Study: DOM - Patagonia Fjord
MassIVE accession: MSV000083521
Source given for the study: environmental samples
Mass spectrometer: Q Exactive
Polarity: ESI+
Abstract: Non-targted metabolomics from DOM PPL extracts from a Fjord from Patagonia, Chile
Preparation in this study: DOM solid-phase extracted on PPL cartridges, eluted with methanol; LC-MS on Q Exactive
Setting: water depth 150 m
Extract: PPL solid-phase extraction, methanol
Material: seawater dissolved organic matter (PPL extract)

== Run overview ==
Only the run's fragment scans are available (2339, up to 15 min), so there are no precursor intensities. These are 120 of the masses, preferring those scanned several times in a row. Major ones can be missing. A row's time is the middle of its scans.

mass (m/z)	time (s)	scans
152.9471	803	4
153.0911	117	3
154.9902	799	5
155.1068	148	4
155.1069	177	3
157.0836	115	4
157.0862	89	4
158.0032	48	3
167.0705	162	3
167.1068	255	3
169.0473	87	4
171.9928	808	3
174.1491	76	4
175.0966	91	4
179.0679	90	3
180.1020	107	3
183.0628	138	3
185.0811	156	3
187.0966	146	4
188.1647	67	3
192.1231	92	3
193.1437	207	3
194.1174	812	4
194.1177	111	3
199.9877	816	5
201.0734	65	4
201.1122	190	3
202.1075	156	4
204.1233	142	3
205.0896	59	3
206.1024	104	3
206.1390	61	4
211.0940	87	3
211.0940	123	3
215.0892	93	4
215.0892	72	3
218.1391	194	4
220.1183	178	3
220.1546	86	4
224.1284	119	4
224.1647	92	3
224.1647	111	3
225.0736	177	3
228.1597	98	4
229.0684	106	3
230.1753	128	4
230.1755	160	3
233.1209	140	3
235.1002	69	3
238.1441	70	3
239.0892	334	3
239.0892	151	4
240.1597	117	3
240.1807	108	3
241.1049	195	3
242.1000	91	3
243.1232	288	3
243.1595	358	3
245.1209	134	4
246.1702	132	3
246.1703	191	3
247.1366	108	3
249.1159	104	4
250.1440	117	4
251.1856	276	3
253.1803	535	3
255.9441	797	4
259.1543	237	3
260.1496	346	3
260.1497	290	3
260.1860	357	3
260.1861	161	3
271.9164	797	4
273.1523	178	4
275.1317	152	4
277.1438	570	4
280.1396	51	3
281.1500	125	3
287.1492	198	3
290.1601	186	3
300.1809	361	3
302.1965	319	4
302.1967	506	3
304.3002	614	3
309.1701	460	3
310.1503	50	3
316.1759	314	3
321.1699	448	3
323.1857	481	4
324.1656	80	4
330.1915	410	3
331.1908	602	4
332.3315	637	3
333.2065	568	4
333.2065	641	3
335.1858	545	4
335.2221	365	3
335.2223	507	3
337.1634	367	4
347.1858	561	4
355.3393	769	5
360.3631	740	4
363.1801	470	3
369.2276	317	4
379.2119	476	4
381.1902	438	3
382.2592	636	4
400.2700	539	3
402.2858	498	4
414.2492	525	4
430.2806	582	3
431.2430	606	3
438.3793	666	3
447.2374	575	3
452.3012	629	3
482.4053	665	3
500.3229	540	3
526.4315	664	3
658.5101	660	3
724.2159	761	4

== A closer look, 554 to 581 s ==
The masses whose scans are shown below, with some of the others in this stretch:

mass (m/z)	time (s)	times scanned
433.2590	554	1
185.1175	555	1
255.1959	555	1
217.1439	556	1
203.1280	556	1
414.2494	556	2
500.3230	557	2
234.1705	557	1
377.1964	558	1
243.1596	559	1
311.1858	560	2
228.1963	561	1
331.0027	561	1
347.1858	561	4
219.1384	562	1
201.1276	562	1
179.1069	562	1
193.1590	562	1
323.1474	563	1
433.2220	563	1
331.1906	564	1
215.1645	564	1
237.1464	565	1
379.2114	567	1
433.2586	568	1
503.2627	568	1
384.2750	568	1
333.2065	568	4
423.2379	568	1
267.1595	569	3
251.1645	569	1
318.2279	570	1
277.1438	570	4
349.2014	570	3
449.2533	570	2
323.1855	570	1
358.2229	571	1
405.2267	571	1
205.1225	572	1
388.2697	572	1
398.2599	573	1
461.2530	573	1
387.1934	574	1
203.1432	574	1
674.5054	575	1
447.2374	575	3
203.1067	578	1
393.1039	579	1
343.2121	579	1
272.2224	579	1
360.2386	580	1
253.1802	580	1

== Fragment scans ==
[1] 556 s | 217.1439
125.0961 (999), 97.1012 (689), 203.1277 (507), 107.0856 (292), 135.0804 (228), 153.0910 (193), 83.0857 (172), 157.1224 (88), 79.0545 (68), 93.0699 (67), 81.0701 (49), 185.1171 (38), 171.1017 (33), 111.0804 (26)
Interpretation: [M+H]+ of C11H20O4, probably Dimethyl azelate, COC(=O)CCCCCCCC(=O)OC. Class: Fatty Acyls.
Peak assignments:
m/z 79.0545 C6H7+
m/z 81.0701 C6H9+
m/z 83.0857 C6H11+
m/z 93.0699 C7H9+
m/z 97.1012 C7H13+
m/z 107.0856 C8H11+
m/z 125.0961 C8H13O+ loss of C3H8O3
m/z 153.0910 C9H13O2+
m/z 157.1224 C9H17O2+ loss of C2H4O2
m/z 203.1277 C10H19O4+ loss of CH2
Possible structures for C11H20O4 [M+H]+ (probability):
Dimethyl azelate, COC(=O)CCCCCCCC(=O)OC: 71%
10-Methoxy-10-oxodecanoic acid, COC(=O)CCCCCCCCC(=O)O: 4%
not listed: 25%

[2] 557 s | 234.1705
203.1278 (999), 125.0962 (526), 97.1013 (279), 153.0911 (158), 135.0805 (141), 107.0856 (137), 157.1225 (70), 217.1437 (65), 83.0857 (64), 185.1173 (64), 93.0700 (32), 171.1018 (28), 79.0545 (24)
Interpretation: Appears at about the same time as scan 1, and the two masses fit one molecule, C11H20O4, as [M+H]+ there and [M+NH4]+ here. So this ion is probably C11H24NO4+.
Peak assignments:
m/z 83.0857 C6H11+
m/z 97.1013 C7H13+
m/z 107.0856 C8H11+
m/z 125.0962 C8H13O+
m/z 153.0911 C9H13O2+
m/z 157.1225 C9H17O2+ loss of C2H7NO2
m/z 185.1173 C10H17O3+
m/z 203.1278 C10H19O4+ loss of CH5N
m/z 217.1437 C11H21O4+ loss of NH3

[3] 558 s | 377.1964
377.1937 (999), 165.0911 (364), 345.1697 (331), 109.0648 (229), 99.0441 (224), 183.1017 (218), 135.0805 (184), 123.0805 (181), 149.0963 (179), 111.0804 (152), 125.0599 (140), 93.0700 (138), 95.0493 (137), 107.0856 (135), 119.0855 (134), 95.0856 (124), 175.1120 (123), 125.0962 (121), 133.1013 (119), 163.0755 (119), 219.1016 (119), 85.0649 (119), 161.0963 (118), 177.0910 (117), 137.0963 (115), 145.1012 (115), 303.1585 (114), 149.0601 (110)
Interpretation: Composition C21H29O6+; not identified further.
Peak assignments:
m/z 85.0649 C5H9O+
m/z 93.0700 C7H9+
m/z 95.0493 C6H7O+
m/z 95.0856 C7H11+
m/z 99.0441 C5H7O2+
m/z 107.0856 C8H11+
m/z 109.0648 C7H9O+
m/z 111.0804 C7H11O+
m/z 119.0855 C9H11+
m/z 125.0962 C8H13O+
m/z 137.0963 C9H13O+
m/z 149.0601 C9H9O2+
m/z 161.0963 C11H13O+
m/z 163.0755 C10H11O2+
m/z 175.1120 C12H15O+
m/z 177.0910 C11H13O2+
m/z 183.1017 C10H15O3+
m/z 219.1016 C13H15O3+
m/z 303.1585 C18H23O4+ loss of C3H6O2
m/z 345.1697 C20H25O5+ loss of CH4O
m/z 377.1937 C21H29O6+ precursor

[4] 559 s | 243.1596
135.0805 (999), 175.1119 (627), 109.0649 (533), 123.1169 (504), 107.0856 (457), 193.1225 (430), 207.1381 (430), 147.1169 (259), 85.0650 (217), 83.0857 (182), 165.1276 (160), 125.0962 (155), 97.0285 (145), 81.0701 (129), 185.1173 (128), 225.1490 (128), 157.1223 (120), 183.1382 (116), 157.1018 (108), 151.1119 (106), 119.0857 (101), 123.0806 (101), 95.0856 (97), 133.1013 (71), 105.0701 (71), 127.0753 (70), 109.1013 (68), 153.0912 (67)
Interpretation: C13H23O4+; most likely C13H22O4 as [M+H]+. No structure assigned.
Peak assignments:
m/z 81.0701 C6H9+
m/z 83.0857 C6H11+
m/z 85.0650 C5H9O+
m/z 95.0856 C7H11+
m/z 97.0285 C5H5O2+
m/z 105.0701 C8H9+
m/z 107.0856 C8H11+
m/z 109.0649 C7H9O+
m/z 109.1013 C8H13+
m/z 119.0857 C9H11+
m/z 123.1169 C9H15+
m/z 125.0962 C8H13O+
m/z 127.0753 C7H11O2+
m/z 147.1169 C11H15+
m/z 151.1119 C10H15O+ loss of C3H8O3
m/z 153.0912 C9H13O2+ loss of C4H10O2
m/z 157.1018 C12H13+
m/z 157.1223 C9H17O2+ loss of C4H6O2
m/z 165.1276 C11H17O+ loss of C2H6O3
m/z 175.1119 C12H15O+
m/z 183.1382 C11H19O2+ loss of C2H4O2
m/z 185.1173 C10H17O3+ loss of C3H6O
m/z 193.1225 C12H17O2+
m/z 207.1381 C13H19O2+ loss of 2 H2O
m/z 225.1490 C13H21O3+ loss of H2O

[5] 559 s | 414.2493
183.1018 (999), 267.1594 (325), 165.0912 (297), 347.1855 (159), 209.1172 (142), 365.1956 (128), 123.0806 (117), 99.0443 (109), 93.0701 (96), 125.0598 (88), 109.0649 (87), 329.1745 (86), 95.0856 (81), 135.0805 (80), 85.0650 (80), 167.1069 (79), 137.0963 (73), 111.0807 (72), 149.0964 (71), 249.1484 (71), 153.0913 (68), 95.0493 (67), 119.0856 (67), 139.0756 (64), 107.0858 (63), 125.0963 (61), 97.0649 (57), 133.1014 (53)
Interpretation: Composition C21H36NO7+; not identified further.
Peak assignments:
m/z 85.0650 C5H9O+
m/z 93.0701 C7H9+
m/z 95.0493 C6H7O+
m/z 95.0856 C7H11+
m/z 97.0649 C6H9O+
m/z 99.0443 C5H7O2+
m/z 107.0858 C8H11+
m/z 109.0649 C7H9O+
m/z 111.0807 C7H11O+
m/z 119.0856 C9H11+
m/z 125.0963 C8H13O+
m/z 137.0963 C9H13O+
m/z 139.0756 C8H11O2+
m/z 153.0913 C9H13O2+
m/z 167.1069 C10H15O2+
m/z 183.1018 C10H15O3+
m/z 209.1172 C12H17O3+
m/z 249.1484 C15H21O3+
m/z 267.1594 C15H23O4+
m/z 329.1745 C20H25O4+
m/z 347.1855 C20H27O5+
m/z 365.1956 C20H29O6+

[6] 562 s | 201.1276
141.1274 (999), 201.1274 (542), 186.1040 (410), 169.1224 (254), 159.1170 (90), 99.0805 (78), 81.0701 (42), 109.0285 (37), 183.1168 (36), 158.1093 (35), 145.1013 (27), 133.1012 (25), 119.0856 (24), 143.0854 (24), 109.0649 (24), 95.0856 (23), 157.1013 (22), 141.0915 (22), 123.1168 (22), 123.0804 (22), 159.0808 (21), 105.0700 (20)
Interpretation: Composition C14H17O+; not identified further.

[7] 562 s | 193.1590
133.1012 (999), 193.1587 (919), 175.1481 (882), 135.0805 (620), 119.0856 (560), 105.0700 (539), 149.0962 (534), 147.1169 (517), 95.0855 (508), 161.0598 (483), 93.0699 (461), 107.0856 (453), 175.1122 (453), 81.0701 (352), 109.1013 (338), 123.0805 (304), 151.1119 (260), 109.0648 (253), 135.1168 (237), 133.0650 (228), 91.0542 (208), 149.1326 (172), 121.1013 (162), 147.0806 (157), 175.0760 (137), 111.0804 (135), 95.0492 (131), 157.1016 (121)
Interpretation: Composition C13H21O+; not identified further. Possibly formed in the source.
Peak assignments:
m/z 81.0701 C6H9+
m/z 91.0542 C7H7+
m/z 93.0699 C7H9+
m/z 95.0492 C6H7O+ loss of C7H14
m/z 95.0855 C7H11+ loss of C6H10O
m/z 105.0700 C8H9+ loss of C5H12O
m/z 107.0856 C8H11+ loss of C5H10O
m/z 109.0648 C7H9O+ loss of C6H12
m/z 109.1013 C8H13+ loss of C5H8O
m/z 111.0804 C7H11O+ loss of C6H10
m/z 119.0856 C9H11+ loss of C4H10O
m/z 135.1168 C10H15+ loss of C3H6O
m/z 147.1169 C11H15+ loss of C2H6O
m/z 149.1326 C11H17+ loss of C2H4O
m/z 151.1119 C10H15O+ loss of C3H6
m/z 175.1481 C13H19+ loss of H2O
m/z 193.1587 C13H21O+ precursor

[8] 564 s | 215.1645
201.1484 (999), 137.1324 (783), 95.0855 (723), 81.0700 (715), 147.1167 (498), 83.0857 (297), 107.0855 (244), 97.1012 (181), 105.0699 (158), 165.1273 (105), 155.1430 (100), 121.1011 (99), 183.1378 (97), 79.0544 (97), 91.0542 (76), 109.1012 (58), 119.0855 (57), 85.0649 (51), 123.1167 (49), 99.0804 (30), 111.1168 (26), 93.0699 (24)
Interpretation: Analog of 3-hydroxy-8-undecenoic acid (CCC=CCCCCC(O)CC(=O)O); mass difference +14.0157, +CH2. Likely C12H22O3, observed as [M+H]+. The link is tentative.
Peak assignments:
m/z 79.0544 C6H7+
m/z 81.0700 C6H9+
m/z 83.0857 C6H11+
m/z 85.0649 C5H9O+
m/z 91.0542 C7H7+
m/z 93.0699 C7H9+
m/z 95.0855 C7H11+
m/z 97.1012 C7H13+
m/z 99.0804 C6H11O+
m/z 105.0699 C8H9+
m/z 107.0855 C8H11+
m/z 109.1012 C8H13+
m/z 111.1168 C8H15+
m/z 119.0855 C9H11+
m/z 123.1167 C9H15+ loss of C3H8O3
m/z 137.1324 C10H17+ loss of C2H6O3
m/z 147.1167 C11H15+
m/z 155.1430 C10H19O+ loss of C2H4O2
m/z 165.1273 C11H17O+
m/z 183.1378 C11H19O2+ loss of CH4O
m/z 201.1484 C11H21O3+ loss of CH2

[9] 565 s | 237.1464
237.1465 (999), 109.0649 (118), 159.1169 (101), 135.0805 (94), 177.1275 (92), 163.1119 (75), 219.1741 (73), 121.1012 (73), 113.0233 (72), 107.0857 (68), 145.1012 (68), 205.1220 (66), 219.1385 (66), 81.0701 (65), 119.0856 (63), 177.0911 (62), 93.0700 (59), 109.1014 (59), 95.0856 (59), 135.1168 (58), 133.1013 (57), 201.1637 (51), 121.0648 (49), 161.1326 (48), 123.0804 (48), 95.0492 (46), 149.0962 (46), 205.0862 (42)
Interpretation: C12H22NaO3+; most likely C12H22O3 as [M+Na]+. No structure assigned. This ion alone may not settle the call.
Peak assignments:
m/z 81.0701 C6H9+
m/z 93.0700 C7H9+
m/z 95.0492 C6H7O+
m/z 95.0856 C7H11+
m/z 107.0857 C8H11+
m/z 109.0649 C7H9O+
m/z 109.1014 C8H13+
m/z 119.0856 C9H11+
m/z 135.1168 C10H15+
m/z 159.1169 C12H15+
m/z 161.1326 C12H17+
m/z 163.1119 C11H15O+
m/z 177.1275 C12H17O+
m/z 237.1465 C12H22NaO3+ precursor

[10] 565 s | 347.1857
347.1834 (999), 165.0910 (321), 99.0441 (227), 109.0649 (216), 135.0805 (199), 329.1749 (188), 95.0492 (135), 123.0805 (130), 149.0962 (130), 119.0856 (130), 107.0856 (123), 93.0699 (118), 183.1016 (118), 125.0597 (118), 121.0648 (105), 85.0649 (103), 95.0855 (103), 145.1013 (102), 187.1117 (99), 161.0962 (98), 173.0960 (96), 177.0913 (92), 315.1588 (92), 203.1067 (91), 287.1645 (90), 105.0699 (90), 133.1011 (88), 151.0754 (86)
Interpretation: Composition C20H27O5+; not identified further.
Peak assignments:
m/z 85.0649 C5H9O+
m/z 93.0699 C7H9+
m/z 95.0492 C6H7O+
m/z 95.0855 C7H11+
m/z 99.0441 C5H7O2+
m/z 105.0699 C8H9+
m/z 107.0856 C8H11+
m/z 109.0649 C7H9O+
m/z 119.0856 C9H11+
m/z 151.0754 C9H11O2+
m/z 161.0962 C11H13O+
m/z 173.0960 C12H13O+
m/z 177.0913 C11H13O2+
m/z 183.1016 C10H15O3+
m/z 187.1117 C13H15O+
m/z 203.1067 C13H15O2+
m/z 287.1645 C18H23O3+ loss of C2H4O2
m/z 315.1588 C19H23O4+ loss of CH4O
m/z 329.1749 C20H25O4+ loss of H2O
m/z 347.1834 C20H27O5+ precursor

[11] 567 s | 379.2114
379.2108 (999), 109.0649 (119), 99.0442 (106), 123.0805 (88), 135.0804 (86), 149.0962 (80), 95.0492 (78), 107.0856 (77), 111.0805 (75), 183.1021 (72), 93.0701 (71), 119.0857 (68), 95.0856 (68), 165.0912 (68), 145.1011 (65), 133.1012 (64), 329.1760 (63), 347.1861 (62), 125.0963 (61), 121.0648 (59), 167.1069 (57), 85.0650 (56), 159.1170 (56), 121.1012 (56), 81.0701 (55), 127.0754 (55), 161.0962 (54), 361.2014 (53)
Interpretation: Composition C21H31O6+; not identified further.
Peak assignments:
m/z 81.0701 C6H9+
m/z 85.0650 C5H9O+
m/z 93.0701 C7H9+
m/z 95.0492 C6H7O+
m/z 95.0856 C7H11+
m/z 99.0442 C5H7O2+
m/z 107.0856 C8H11+
m/z 109.0649 C7H9O+
m/z 111.0805 C7H11O+
m/z 119.0857 C9H11+
m/z 125.0963 C8H13O+
m/z 127.0754 C7H11O2+
m/z 159.1170 C12H15+
m/z 161.0962 C11H13O+
m/z 167.1069 C10H15O2+
m/z 183.1021 C10H15O3+
m/z 347.1861 C20H27O5+ loss of CH4O
m/z 361.2014 C21H29O5+ loss of H2O
m/z 379.2108 C21H31O6+ precursor

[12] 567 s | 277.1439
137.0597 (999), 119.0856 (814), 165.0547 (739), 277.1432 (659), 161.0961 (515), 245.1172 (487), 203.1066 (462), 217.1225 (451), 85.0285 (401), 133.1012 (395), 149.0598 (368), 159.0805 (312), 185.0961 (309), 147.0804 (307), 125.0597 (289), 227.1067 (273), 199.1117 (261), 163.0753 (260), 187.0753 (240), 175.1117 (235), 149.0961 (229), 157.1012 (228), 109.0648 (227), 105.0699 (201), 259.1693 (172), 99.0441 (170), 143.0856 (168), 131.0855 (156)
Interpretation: Composition C16H21O4+; not identified further.
Peak assignments:
m/z 85.0285 C4H5O2+
m/z 99.0441 C5H7O2+
m/z 105.0699 C8H9+
m/z 109.0648 C7H9O+
m/z 119.0856 C9H11+
m/z 131.0855 C10H11+
m/z 137.0597 C8H9O2+
m/z 143.0856 C11H11+
m/z 147.0804 C10H11O+
m/z 149.0598 C9H9O2+
m/z 157.1012 C12H13+
m/z 159.0805 C11H11O+
m/z 161.0961 C11H13O+
m/z 163.0753 C10H11O2+
m/z 165.0547 C9H9O3+
m/z 175.1117 C12H15O+
m/z 185.0961 C13H13O+ loss of C3H8O3
m/z 187.0753 C12H11O2+ loss of C4H10O2
m/z 199.1117 C14H15O+ loss of C2H6O3
m/z 203.1066 C13H15O2+ loss of C3H6O2
m/z 217.1225 C14H17O2+ loss of C2H4O2
m/z 227.1067 C15H15O2+
m/z 245.1172 C15H17O3+ loss of CH4O
m/z 277.1432 C16H21O4+ precursor

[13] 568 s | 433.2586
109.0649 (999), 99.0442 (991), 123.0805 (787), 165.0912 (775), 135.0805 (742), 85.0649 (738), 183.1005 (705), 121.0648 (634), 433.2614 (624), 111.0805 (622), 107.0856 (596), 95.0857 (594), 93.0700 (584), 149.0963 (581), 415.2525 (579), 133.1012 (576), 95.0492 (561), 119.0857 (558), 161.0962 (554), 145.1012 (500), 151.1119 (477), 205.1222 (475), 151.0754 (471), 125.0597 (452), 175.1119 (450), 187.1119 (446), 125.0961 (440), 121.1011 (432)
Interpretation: Composition C25H37O6+; not identified further.
Peak assignments:
m/z 85.0649 C5H9O+
m/z 93.0700 C7H9+
m/z 95.0492 C6H7O+
m/z 95.0857 C7H11+
m/z 99.0442 C5H7O2+
m/z 107.0856 C8H11+
m/z 109.0649 C7H9O+
m/z 111.0805 C7H11O+
m/z 119.0857 C9H11+
m/z 125.0961 C8H13O+
m/z 151.0754 C9H11O2+
m/z 151.1119 C10H15O+
m/z 161.0962 C11H13O+
m/z 175.1119 C12H15O+
m/z 187.1119 C13H15O+
m/z 205.1222 C13H17O2+
m/z 433.2614 C25H37O6+ precursor

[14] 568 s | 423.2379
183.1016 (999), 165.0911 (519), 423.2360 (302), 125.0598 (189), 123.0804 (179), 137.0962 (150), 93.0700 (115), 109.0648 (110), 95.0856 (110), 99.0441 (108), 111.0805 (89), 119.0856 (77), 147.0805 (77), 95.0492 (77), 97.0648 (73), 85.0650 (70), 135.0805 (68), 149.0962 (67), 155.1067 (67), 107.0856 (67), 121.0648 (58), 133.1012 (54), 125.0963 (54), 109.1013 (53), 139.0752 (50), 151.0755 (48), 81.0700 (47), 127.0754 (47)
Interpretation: Best ion formula, uncertain: C23H35O7+.
Peak assignments:
m/z 81.0700 C6H9+
m/z 85.0650 C5H9O+
m/z 93.0700 C7H9+
m/z 95.0492 C6H7O+
m/z 95.0856 C7H11+
m/z 97.0648 C6H9O+
m/z 99.0441 C5H7O2+
m/z 107.0856 C8H11+
m/z 109.0648 C7H9O+
m/z 109.1013 C8H13+
m/z 111.0805 C7H11O+
m/z 119.0856 C9H11+
m/z 125.0963 C8H13O+
m/z 127.0754 C7H11O2+
m/z 137.0962 C9H13O+
m/z 139.0752 C8H11O2+
m/z 147.0805 C10H11O+
m/z 151.0755 C9H11O2+
m/z 155.1067 C9H15O2+
m/z 183.1016 C10H15O3+
m/z 423.2360 C23H35O7+ precursor

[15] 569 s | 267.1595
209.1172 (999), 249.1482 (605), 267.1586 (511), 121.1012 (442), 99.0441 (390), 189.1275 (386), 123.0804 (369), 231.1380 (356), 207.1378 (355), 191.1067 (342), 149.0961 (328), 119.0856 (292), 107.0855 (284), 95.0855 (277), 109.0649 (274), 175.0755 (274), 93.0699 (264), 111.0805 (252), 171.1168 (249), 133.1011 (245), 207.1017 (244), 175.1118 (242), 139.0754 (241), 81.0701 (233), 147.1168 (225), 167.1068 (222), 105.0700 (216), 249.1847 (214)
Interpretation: Composition C15H23O4+; not identified further.
Peak assignments:
m/z 81.0701 C6H9+
m/z 93.0699 C7H9+
m/z 95.0855 C7H11+
m/z 99.0441 C5H7O2+
m/z 105.0700 C8H9+
m/z 107.0855 C8H11+
m/z 109.0649 C7H9O+
m/z 111.0805 C7H11O+
m/z 119.0856 C9H11+
m/z 139.0754 C8H11O2+
m/z 147.1168 C11H15+
m/z 167.1068 C10H15O2+
m/z 171.1168 C13H15+
m/z 175.1118 C12H15O+ loss of C3H8O3
m/z 189.1275 C13H17O+ loss of C2H6O3
m/z 191.1067 C12H15O2+ loss of C3H8O2
m/z 207.1017 C12H15O3+ loss of C3H8O
m/z 207.1378 C13H19O2+ loss of C2H4O2
m/z 209.1172 C12H17O3+ loss of C3H6O
m/z 231.1380 C15H19O2+ loss of 2 H2O
m/z 249.1482 C15H21O3+ loss of H2O
m/z 267.1586 C15H23O4+ precursor

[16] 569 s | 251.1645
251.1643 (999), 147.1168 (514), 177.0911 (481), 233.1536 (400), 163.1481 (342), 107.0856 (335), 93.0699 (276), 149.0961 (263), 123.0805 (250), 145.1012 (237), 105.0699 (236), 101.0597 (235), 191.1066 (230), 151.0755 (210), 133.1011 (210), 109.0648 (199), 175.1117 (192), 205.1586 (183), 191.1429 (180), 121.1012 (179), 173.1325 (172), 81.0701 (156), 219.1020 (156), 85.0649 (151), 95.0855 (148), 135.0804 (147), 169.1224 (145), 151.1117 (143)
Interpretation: Level 3: related to the [M+H-H2O]+ ion of artemisinin, CC1CCC2C(C)C(=O)OC3OC4(C)CCC1C32OO4, with +H2 -O (-13.9793 Da). That gives C15H23O3+. The link is tentative.
Peak assignments:
m/z 81.0701 C6H9+
m/z 85.0649 C5H9O+
m/z 93.0699 C7H9+
m/z 95.0855 C7H11+
m/z 105.0699 C8H9+
m/z 107.0856 C8H11+
m/z 109.0648 C7H9O+
m/z 147.1168 C11H15+
m/z 151.0755 C9H11O2+
m/z 151.1117 C10H15O+
m/z 163.1481 C12H19+ loss of C3H4O3
m/z 173.1325 C13H17+ loss of C2H6O3
m/z 175.1117 C12H15O+ loss of C3H8O2
m/z 177.0911 C11H13O2+ loss of C4H10O
m/z 191.1066 C12H15O2+ loss of C3H8O
m/z 191.1429 C13H19O+ loss of C2H4O2
m/z 205.1586 C14H21O+ loss of CH2O2
m/z 233.1536 C15H21O2+ loss of H2O
m/z 251.1643 C15H23O3+ precursor

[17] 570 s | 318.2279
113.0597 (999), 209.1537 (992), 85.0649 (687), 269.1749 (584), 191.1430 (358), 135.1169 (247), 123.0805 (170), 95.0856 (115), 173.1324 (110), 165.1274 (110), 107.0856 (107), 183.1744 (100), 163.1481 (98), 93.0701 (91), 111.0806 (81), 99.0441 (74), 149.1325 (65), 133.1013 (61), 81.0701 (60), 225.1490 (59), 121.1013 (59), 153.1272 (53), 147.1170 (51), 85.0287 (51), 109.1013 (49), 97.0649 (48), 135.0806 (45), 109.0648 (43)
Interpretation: Best ion formula, uncertain: C16H32NO5+.
Peak assignments:
m/z 81.0701 C6H9+
m/z 85.0287 C4H5O2+
m/z 85.0649 C5H9O+
m/z 93.0701 C7H9+
m/z 95.0856 C7H11+
m/z 97.0649 C6H9O+
m/z 99.0441 C5H7O2+
m/z 107.0856 C8H11+
m/z 109.0648 C7H9O+
m/z 109.1013 C8H13+
m/z 111.0806 C7H11O+
m/z 113.0597 C6H9O2+
m/z 135.1169 C10H15+
m/z 147.1170 C11H15+
m/z 149.1325 C11H17+
m/z 153.1272 C10H17O+
m/z 163.1481 C12H19+
m/z 165.1274 C11H17O+
m/z 173.1324 C13H17+
m/z 183.1744 C12H23O+
m/z 191.1430 C13H19O+
m/z 209.1537 C13H21O2+
m/z 225.1490 C13H21O3+
m/z 269.1749 C15H25O4+

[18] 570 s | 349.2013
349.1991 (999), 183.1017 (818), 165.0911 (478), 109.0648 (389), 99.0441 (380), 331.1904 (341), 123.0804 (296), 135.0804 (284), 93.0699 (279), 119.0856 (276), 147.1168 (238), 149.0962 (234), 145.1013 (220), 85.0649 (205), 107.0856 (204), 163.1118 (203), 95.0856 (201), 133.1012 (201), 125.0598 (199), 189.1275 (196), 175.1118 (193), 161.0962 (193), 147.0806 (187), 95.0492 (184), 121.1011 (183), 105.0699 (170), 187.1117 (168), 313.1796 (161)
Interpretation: Composition C20H29O5+; not identified further.
Peak assignments:
m/z 85.0649 C5H9O+
m/z 93.0699 C7H9+
m/z 95.0492 C6H7O+
m/z 95.0856 C7H11+
m/z 99.0441 C5H7O2+
m/z 105.0699 C8H9+
m/z 107.0856 C8H11+
m/z 109.0648 C7H9O+
m/z 119.0856 C9H11+
m/z 147.0806 C10H11O+
m/z 147.1168 C11H15+
m/z 161.0962 C11H13O+
m/z 163.1118 C11H15O+
m/z 175.1118 C12H15O+
m/z 183.1017 C10H15O3+
m/z 187.1117 C13H15O+
m/z 189.1275 C13H17O+
m/z 313.1796 C20H25O3+ loss of 2 H2O
m/z 331.1904 C20H27O4+ loss of H2O
m/z 349.1991 C20H29O5+ precursor

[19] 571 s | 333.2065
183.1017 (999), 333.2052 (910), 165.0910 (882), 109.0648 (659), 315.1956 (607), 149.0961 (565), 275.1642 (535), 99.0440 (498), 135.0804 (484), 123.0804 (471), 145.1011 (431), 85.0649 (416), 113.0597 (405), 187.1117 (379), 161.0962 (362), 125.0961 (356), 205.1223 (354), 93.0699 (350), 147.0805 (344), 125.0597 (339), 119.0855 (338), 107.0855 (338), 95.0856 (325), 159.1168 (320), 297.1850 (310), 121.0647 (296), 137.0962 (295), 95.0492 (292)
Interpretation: Composition C20H29O4+; not identified further.
Peak assignments:
m/z 85.0649 C5H9O+
m/z 93.0699 C7H9+
m/z 95.0492 C6H7O+
m/z 95.0856 C7H11+
m/z 99.0440 C5H7O2+
m/z 107.0855 C8H11+
m/z 109.0648 C7H9O+
m/z 113.0597 C6H9O2+
m/z 119.0855 C9H11+
m/z 125.0961 C8H13O+
m/z 137.0962 C9H13O+
m/z 147.0805 C10H11O+
m/z 159.1168 C12H15+
m/z 161.0962 C11H13O+
m/z 183.1017 C10H15O3+
m/z 187.1117 C13H15O+
m/z 205.1223 C13H17O2+
m/z 275.1642 C17H23O3+ loss of C3H6O
m/z 297.1850 C20H25O2+ loss of 2 H2O
m/z 315.1956 C20H27O3+ loss of H2O
m/z 333.2052 C20H29O4+ precursor

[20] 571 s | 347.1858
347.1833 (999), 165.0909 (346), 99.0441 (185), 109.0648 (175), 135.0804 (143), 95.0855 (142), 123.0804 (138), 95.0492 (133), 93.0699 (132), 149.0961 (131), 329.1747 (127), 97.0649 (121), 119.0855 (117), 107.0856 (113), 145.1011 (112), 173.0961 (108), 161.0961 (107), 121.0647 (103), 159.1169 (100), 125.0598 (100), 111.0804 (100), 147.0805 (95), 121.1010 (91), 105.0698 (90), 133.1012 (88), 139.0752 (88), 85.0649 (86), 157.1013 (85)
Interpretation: Composition C20H27O5+; not identified further.
Peak assignments:
m/z 85.0649 C5H9O+
m/z 93.0699 C7H9+
m/z 95.0492 C6H7O+
m/z 95.0855 C7H11+
m/z 97.0649 C6H9O+
m/z 99.0441 C5H7O2+
m/z 105.0698 C8H9+
m/z 107.0856 C8H11+
m/z 109.0648 C7H9O+
m/z 111.0804 C7H11O+
m/z 119.0855 C9H11+
m/z 139.0752 C8H11O2+
m/z 147.0805 C10H11O+
m/z 157.1013 C12H13+
m/z 159.1169 C12H15+
m/z 161.0961 C11H13O+
m/z 173.0961 C12H13O+
m/z 329.1747 C20H25O4+ loss of H2O
m/z 347.1833 C20H27O5+ precursor

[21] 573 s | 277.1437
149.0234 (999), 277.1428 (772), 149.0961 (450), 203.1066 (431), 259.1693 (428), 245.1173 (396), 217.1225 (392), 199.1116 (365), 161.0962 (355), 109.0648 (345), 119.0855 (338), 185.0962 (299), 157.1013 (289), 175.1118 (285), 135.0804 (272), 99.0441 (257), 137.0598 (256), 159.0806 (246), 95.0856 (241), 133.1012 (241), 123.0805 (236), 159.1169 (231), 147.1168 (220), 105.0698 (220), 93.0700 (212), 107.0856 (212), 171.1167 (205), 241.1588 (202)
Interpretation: Composition C16H21O4+; not identified further.
Peak assignments:
m/z 93.0700 C7H9+
m/z 95.0856 C7H11+
m/z 99.0441 C5H7O2+
m/z 105.0698 C8H9+
m/z 107.0856 C8H11+
m/z 109.0648 C7H9O+
m/z 119.0855 C9H11+
m/z 137.0598 C8H9O2+
m/z 147.1168 C11H15+
m/z 149.0234 C8H5O3+
m/z 157.1013 C12H13+
m/z 159.0806 C11H11O+
m/z 159.1169 C12H15+
m/z 161.0962 C11H13O+
m/z 171.1167 C13H15+
m/z 175.1118 C12H15O+
m/z 185.0962 C13H13O+ loss of C3H8O3
m/z 199.1116 C14H15O+ loss of C2H6O3
m/z 203.1066 C13H15O2+ loss of C3H6O2
m/z 217.1225 C14H17O2+ loss of C2H4O2
m/z 245.1173 C15H17O3+ loss of CH4O
m/z 277.1428 C16H21O4+ precursor

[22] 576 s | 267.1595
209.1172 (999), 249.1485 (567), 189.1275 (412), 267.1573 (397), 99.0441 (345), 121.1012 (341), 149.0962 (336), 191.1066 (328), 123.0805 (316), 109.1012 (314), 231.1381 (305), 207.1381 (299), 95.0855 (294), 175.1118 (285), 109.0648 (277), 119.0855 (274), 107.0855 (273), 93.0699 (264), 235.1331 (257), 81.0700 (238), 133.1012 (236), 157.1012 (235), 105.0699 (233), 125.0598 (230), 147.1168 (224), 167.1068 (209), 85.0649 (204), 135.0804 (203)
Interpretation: Composition C15H23O4+; not identified further.
Peak assignments:
m/z 81.0700 C6H9+
m/z 85.0649 C5H9O+
m/z 93.0699 C7H9+
m/z 95.0855 C7H11+
m/z 99.0441 C5H7O2+
m/z 105.0699 C8H9+
m/z 107.0855 C8H11+
m/z 109.0648 C7H9O+
m/z 109.1012 C8H13+
m/z 119.0855 C9H11+
m/z 147.1168 C11H15+
m/z 157.1012 C12H13+
m/z 167.1068 C10H15O2+
m/z 175.1118 C12H15O+ loss of C3H8O3
m/z 189.1275 C13H17O+ loss of C2H6O3
m/z 191.1066 C12H15O2+ loss of C3H8O2
m/z 207.1381 C13H19O2+ loss of C2H4O2
m/z 209.1172 C12H17O3+ loss of C3H6O
m/z 231.1381 C15H19O2+ loss of 2 H2O
m/z 235.1331 C14H19O3+ loss of CH4O
m/z 249.1485 C15H21O3+ loss of H2O
m/z 267.1573 C15H23O4+ precursor

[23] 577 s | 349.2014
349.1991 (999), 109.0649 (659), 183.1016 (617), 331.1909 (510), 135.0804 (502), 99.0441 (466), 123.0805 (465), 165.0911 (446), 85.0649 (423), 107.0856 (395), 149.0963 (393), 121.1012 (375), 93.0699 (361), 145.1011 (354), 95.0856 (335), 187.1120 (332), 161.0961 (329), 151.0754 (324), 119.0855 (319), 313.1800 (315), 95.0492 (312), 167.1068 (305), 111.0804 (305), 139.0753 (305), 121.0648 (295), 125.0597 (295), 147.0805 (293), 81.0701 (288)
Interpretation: Composition C20H29O5+; not identified further.
Peak assignments:
m/z 81.0701 C6H9+
m/z 85.0649 C5H9O+
m/z 93.0699 C7H9+
m/z 95.0492 C6H7O+
m/z 95.0856 C7H11+
m/z 99.0441 C5H7O2+
m/z 107.0856 C8H11+
m/z 109.0649 C7H9O+
m/z 111.0804 C7H11O+
m/z 119.0855 C9H11+
m/z 139.0753 C8H11O2+
m/z 147.0805 C10H11O+
m/z 151.0754 C9H11O2+
m/z 161.0961 C11H13O+
m/z 167.1068 C10H15O2+
m/z 183.1016 C10H15O3+
m/z 187.1120 C13H15O+
m/z 313.1800 C20H25O3+ loss of 2 H2O
m/z 331.1909 C20H27O4+ loss of H2O
m/z 349.1991 C20H29O5+ precursor

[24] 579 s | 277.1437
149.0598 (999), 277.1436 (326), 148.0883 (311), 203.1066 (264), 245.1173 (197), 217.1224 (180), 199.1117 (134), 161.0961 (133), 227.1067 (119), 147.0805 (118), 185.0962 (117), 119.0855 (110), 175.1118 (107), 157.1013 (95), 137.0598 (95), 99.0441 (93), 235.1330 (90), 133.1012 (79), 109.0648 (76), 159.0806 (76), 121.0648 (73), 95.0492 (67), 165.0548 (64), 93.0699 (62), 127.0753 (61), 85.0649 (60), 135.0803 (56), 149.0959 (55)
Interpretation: Composition C16H21O4+; not identified further.
Peak assignments:
m/z 85.0649 C5H9O+
m/z 93.0699 C7H9+
m/z 95.0492 C6H7O+
m/z 99.0441 C5H7O2+
m/z 109.0648 C7H9O+
m/z 119.0855 C9H11+
m/z 127.0753 C7H11O2+
m/z 137.0598 C8H9O2+
m/z 147.0805 C10H11O+
m/z 148.0883 C10H12O+•
m/z 149.0598 C9H9O2+
m/z 157.1013 C12H13+
m/z 159.0806 C11H11O+
m/z 161.0961 C11H13O+
m/z 165.0548 C9H9O3+
m/z 175.1118 C12H15O+
m/z 185.0962 C13H13O+ loss of C3H8O3
m/z 199.1117 C14H15O+ loss of C2H6O3
m/z 203.1066 C13H15O2+ loss of C3H6O2
m/z 217.1224 C14H17O2+ loss of C2H4O2
m/z 227.1067 C15H15O2+
m/z 235.1330 C14H19O3+ loss of C2H2O
m/z 245.1173 C15H17O3+ loss of CH4O
m/z 277.1436 C16H21O4+ precursor

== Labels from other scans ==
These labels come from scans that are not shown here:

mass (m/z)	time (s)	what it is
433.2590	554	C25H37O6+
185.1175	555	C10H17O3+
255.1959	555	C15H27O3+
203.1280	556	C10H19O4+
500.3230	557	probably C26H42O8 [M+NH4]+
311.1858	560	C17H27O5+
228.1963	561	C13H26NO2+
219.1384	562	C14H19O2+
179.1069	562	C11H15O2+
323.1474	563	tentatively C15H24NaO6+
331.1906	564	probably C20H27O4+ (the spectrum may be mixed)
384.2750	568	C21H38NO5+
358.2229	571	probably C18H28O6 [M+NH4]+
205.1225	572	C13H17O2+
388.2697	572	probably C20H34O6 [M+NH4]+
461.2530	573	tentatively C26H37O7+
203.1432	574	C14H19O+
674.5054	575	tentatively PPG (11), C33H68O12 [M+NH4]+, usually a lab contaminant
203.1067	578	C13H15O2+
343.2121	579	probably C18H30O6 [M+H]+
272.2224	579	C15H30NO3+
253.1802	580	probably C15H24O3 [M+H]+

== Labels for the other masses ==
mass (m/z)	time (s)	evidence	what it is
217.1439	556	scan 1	likely Dimethyl azelate, C11H20O4 [M+H]+
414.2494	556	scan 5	C21H36NO7+
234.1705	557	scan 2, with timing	probably [M+NH4]+ of the molecule that gives 217.1439 (likely Dimethyl azelate)
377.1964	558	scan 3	C21H29O6+
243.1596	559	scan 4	probably C13H22O4 [M+H]+
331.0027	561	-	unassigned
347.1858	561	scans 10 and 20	C20H27O5+
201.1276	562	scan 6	probably C14H17O+
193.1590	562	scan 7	C13H21O+
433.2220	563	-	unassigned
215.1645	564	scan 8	probably C12H22O3 [M+H]+
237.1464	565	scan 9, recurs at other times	probably C12H22O3 [M+Na]+ (perhaps background, or a peak's tail)
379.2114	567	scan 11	C21H31O6+
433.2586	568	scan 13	C25H37O6+
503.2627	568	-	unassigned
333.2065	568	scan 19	C20H29O4+
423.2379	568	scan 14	tentatively C23H35O7+
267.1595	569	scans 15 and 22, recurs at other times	C15H23O4+ (perhaps background, or a peak's tail)
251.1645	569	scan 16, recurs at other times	C15H23O3+ (perhaps background, or a peak's tail)
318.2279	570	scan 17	tentatively C16H32NO5+
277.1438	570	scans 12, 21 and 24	C16H21O4+
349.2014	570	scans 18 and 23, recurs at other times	C20H29O5+ (perhaps background, or a peak's tail)
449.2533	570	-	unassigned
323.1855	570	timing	probably [M+H-H2O]+ of the molecule that gives 358.2229 (C18H28O6)
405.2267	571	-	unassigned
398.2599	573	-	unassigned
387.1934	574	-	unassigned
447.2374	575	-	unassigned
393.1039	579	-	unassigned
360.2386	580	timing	probably [M+NH4]+ of the molecule that gives 343.2121 (C18H30O6)

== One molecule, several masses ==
- At 556 s, 2 masses probably come from one molecule, likely Dimethyl azelate (C11H20O4): 217.1439 [M+H]+ and 234.1705 [M+NH4]+.
- At 571 s, 2 masses probably come from one molecule, C18H28O6: 358.2229 [M+NH4]+ and 323.1855 [M+H-H2O]+.
- At 579 s, 2 masses probably come from one molecule, C18H30O6: 343.2121 [M+H]+ and 360.2386 [M+NH4]+.